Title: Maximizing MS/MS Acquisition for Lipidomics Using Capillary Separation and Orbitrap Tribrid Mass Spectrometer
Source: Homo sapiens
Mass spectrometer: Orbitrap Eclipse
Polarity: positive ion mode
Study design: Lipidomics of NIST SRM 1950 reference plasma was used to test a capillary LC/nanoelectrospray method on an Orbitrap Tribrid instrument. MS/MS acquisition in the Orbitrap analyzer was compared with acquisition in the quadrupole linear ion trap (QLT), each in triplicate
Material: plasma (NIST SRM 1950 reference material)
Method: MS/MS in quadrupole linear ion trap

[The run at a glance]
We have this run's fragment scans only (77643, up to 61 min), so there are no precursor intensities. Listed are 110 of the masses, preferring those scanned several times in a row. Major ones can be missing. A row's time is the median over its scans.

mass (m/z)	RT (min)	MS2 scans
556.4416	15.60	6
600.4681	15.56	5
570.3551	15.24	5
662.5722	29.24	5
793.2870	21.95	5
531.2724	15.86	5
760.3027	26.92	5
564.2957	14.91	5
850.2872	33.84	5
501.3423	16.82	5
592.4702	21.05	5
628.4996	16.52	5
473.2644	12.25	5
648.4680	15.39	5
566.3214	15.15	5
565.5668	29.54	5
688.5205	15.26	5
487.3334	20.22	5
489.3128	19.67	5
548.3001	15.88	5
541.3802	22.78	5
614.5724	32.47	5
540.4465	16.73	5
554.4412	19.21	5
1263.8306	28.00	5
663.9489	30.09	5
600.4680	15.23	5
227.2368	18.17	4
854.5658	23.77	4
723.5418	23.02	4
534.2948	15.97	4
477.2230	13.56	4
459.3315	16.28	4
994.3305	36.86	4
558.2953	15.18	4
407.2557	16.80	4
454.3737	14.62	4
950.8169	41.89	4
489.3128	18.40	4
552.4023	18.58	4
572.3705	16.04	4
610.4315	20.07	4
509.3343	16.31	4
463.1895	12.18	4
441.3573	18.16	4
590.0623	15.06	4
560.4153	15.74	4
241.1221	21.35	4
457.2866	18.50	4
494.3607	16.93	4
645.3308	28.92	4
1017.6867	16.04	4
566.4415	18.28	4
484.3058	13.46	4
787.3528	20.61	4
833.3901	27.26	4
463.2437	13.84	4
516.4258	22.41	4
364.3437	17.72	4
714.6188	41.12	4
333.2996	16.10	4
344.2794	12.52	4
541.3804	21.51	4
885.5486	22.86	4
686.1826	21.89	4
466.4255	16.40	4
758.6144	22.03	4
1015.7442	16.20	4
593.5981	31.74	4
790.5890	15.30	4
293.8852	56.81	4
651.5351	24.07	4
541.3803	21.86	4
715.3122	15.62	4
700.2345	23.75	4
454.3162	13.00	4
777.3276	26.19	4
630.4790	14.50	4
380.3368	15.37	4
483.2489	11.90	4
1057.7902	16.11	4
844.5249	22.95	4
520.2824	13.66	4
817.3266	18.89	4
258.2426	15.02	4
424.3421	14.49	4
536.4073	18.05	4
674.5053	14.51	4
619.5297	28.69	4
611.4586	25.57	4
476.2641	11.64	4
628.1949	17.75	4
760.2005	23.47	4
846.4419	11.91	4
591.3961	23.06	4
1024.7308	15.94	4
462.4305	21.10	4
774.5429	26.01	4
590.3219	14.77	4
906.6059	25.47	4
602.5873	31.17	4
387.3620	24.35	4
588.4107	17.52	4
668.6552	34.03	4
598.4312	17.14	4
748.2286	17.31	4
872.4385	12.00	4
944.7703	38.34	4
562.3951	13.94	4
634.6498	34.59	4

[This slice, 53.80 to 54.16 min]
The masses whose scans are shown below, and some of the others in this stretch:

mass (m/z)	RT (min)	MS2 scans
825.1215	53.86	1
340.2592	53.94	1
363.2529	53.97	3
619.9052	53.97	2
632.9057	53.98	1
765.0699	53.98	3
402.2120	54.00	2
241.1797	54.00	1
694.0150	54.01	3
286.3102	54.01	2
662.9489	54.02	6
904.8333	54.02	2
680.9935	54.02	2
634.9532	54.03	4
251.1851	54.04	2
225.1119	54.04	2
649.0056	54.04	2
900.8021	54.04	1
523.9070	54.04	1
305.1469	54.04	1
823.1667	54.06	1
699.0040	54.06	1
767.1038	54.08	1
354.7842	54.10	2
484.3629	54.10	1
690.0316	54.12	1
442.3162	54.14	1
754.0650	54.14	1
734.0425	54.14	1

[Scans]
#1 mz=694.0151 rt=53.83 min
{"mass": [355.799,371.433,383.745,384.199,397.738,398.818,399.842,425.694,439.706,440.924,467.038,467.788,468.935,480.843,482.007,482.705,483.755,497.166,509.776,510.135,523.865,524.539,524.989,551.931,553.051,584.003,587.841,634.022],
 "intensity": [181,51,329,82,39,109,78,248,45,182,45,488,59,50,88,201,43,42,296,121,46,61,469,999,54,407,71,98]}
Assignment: Reads as inorganic or metal-containing ion.

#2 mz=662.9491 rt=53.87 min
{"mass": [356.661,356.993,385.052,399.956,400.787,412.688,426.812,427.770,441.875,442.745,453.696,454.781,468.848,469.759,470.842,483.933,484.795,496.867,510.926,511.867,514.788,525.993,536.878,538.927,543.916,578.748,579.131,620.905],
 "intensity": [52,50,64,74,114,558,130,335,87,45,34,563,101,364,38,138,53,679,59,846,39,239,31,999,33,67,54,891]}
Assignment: Reads as inorganic or metal-containing ion.

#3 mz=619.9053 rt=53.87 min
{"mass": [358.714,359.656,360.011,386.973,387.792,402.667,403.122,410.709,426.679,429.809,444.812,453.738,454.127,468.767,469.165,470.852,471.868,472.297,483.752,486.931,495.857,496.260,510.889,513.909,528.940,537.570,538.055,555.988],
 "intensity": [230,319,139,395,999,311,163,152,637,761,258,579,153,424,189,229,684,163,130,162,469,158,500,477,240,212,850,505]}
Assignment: Reads as inorganic or metal-containing ion.

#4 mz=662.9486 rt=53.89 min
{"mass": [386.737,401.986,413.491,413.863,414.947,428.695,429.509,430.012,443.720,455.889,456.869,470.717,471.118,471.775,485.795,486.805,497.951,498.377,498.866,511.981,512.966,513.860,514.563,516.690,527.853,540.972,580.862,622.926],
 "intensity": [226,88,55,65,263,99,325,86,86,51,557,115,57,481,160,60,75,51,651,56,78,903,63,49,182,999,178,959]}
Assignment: Reads as inorganic or metal-containing ion.

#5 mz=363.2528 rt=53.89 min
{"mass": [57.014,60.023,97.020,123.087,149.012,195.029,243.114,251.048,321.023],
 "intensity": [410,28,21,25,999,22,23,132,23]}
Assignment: The ion is C22H35O4+. A better scan would help confirm this. Some main peaks are unassigned, so the spectrum may be mixed.

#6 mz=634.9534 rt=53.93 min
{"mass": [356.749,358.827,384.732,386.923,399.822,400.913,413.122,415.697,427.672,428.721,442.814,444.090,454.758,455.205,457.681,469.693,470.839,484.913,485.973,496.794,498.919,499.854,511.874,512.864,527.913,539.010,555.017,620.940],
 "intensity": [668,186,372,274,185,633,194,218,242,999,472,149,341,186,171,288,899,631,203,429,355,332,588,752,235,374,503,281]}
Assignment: Reads as inorganic or metal-containing ion.

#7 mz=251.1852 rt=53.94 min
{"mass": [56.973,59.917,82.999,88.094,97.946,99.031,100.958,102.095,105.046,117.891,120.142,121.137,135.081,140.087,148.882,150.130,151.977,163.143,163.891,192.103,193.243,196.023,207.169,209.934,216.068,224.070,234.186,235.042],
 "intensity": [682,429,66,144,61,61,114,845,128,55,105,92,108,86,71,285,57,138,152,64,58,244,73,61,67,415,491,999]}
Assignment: Best ion formula, uncertain: C12H27O5+. This ion alone may not settle the call. Some main peaks are unassigned, so the spectrum may be mixed.

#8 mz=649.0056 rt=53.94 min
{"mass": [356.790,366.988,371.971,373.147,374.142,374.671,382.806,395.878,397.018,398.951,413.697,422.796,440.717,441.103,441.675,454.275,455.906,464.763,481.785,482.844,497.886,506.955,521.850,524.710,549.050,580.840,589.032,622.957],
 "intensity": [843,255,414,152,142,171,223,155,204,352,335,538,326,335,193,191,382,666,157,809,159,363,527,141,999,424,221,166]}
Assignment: Reads as inorganic or metal-containing ion.

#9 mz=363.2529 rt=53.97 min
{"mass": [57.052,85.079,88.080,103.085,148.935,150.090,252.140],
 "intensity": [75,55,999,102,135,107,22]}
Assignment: The ion is C22H35O4+. A better scan would help confirm this. Some main peaks are unassigned, so the spectrum may be mixed.

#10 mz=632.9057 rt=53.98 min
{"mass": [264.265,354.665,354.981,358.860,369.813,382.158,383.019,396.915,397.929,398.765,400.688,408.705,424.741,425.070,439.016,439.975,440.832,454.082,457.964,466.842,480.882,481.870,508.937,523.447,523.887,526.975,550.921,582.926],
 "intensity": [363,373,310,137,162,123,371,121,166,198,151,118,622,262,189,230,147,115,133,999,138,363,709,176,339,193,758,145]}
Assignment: Reads as inorganic or metal-containing ion.

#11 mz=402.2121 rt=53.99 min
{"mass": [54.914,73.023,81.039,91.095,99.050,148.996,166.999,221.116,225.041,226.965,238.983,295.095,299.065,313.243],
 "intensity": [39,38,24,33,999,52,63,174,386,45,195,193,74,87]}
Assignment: Reads as siloxane background ion. A better scan would help confirm this.

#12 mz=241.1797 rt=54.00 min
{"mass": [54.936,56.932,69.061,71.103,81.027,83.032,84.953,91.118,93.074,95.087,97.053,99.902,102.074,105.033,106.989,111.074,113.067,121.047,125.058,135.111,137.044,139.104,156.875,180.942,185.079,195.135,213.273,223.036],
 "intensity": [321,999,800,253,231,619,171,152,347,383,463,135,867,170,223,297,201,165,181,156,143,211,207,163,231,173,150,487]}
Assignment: No formula scored well. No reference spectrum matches.

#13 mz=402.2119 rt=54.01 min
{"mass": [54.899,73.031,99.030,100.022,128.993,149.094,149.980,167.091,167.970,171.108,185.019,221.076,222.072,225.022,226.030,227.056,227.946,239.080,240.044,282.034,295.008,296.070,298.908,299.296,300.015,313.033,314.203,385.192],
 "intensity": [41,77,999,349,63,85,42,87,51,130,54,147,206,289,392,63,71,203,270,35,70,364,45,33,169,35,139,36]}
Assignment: Reads as siloxane background ion. A better scan would help confirm this.

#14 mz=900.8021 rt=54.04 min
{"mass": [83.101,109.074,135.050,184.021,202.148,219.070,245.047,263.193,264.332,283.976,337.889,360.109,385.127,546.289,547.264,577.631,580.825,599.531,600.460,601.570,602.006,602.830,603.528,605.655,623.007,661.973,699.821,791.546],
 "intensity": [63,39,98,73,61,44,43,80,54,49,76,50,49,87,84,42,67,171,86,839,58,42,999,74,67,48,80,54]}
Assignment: The ion is C57H106NO6+.

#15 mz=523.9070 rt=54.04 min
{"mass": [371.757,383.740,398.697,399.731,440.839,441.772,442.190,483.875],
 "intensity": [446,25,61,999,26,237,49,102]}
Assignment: Reads as inorganic or metal-containing ion.

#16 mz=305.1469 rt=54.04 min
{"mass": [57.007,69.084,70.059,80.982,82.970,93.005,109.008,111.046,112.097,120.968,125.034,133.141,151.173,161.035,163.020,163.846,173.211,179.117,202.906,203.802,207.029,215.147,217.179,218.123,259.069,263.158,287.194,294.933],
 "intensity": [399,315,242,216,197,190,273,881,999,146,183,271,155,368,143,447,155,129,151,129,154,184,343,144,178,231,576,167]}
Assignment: Best ion formula, uncertain: C14H22N2NaO4+. This ion alone may not settle the call. Some main peaks are unassigned, so the spectrum may be mixed.

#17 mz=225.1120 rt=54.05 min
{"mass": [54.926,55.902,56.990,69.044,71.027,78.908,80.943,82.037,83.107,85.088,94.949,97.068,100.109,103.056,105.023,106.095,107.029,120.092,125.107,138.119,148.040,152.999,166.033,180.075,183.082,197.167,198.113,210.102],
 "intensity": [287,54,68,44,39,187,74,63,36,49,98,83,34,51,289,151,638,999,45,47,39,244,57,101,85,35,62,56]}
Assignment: The ion is C12H17O4+. A better scan would help confirm this. Some main peaks are unassigned, so the spectrum may be mixed.

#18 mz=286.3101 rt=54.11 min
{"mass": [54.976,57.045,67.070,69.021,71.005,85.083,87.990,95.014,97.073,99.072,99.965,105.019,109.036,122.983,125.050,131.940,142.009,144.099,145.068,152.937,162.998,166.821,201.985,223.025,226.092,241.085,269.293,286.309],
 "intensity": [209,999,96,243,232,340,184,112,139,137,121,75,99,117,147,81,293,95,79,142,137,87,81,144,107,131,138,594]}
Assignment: No formula scored well. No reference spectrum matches.

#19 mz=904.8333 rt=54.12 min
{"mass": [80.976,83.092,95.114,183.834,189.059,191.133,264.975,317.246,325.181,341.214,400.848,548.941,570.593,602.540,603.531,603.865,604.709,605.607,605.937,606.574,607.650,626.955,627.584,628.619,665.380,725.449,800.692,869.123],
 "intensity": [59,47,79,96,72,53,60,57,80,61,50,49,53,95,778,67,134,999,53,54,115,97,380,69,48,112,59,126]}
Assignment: The ion is C57H110NO6+. Likely class: Glycerolipids.
Fragment ions: 603.531 C39H71O4+; 317.246 C21H33O2+

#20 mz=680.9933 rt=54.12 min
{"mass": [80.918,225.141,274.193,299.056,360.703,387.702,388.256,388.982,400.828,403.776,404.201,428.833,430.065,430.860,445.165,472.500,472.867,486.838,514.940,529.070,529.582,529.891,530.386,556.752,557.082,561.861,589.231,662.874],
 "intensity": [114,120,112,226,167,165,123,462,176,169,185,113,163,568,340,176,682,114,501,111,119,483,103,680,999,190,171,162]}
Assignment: Reads as inorganic or metal-containing ion.

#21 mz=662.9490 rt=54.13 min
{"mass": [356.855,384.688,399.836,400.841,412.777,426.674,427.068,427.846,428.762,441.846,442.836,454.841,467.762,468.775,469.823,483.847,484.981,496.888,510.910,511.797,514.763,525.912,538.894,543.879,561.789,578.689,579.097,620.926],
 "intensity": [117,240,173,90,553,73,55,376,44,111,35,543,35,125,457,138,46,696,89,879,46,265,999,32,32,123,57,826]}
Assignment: Reads as inorganic or metal-containing ion.

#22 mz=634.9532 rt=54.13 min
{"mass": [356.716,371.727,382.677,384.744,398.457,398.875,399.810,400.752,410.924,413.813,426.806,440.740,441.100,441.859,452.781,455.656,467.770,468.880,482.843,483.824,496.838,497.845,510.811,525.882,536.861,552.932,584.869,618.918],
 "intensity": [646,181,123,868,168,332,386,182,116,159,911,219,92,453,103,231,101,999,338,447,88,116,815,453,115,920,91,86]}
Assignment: Reads as inorganic or metal-containing ion.

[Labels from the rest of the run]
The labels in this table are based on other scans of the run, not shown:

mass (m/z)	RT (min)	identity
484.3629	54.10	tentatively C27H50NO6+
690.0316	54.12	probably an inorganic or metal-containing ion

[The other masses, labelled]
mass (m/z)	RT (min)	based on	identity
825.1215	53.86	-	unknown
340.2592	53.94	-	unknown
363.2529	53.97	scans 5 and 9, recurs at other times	probably C22H35O4+ (the spectrum may be mixed) (perhaps background, or a peak's tail)
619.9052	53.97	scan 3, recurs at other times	probably an inorganic or metal-containing ion (perhaps background, or a peak's tail)
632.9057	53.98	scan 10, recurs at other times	probably an inorganic or metal-containing ion (perhaps background, or a peak's tail)
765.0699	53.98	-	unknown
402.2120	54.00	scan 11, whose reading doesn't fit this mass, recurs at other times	unknown (perhaps background, or a peak's tail)
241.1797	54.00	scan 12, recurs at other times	unknown (perhaps background, or a peak's tail)
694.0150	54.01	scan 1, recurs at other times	probably an inorganic or metal-containing ion (perhaps background, or a peak's tail)
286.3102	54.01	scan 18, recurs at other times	unknown (perhaps background, or a peak's tail)
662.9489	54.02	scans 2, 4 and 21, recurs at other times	probably an inorganic or metal-containing ion (perhaps background, or a peak's tail)
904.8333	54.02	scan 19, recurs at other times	C57H110NO6+ (perhaps background, or a peak's tail)
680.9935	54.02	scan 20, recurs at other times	probably an inorganic or metal-containing ion (perhaps background, or a peak's tail)
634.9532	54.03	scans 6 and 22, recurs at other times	probably an inorganic or metal-containing ion (perhaps background, or a peak's tail)
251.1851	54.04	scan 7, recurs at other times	tentatively C12H27O5+ (the spectrum may be mixed) (perhaps background, or a peak's tail)
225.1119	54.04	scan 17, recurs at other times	probably C12H17O4+ (the spectrum may be mixed) (perhaps background, or a peak's tail)
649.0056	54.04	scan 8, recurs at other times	probably an inorganic or metal-containing ion (perhaps background, or a peak's tail)
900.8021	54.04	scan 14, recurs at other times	probably C57H106NO6+ (perhaps background, or a peak's tail)
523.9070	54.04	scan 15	probably an inorganic or metal-containing ion
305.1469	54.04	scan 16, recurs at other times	tentatively C14H22N2NaO4+ (the spectrum may be mixed) (perhaps background, or a peak's tail)
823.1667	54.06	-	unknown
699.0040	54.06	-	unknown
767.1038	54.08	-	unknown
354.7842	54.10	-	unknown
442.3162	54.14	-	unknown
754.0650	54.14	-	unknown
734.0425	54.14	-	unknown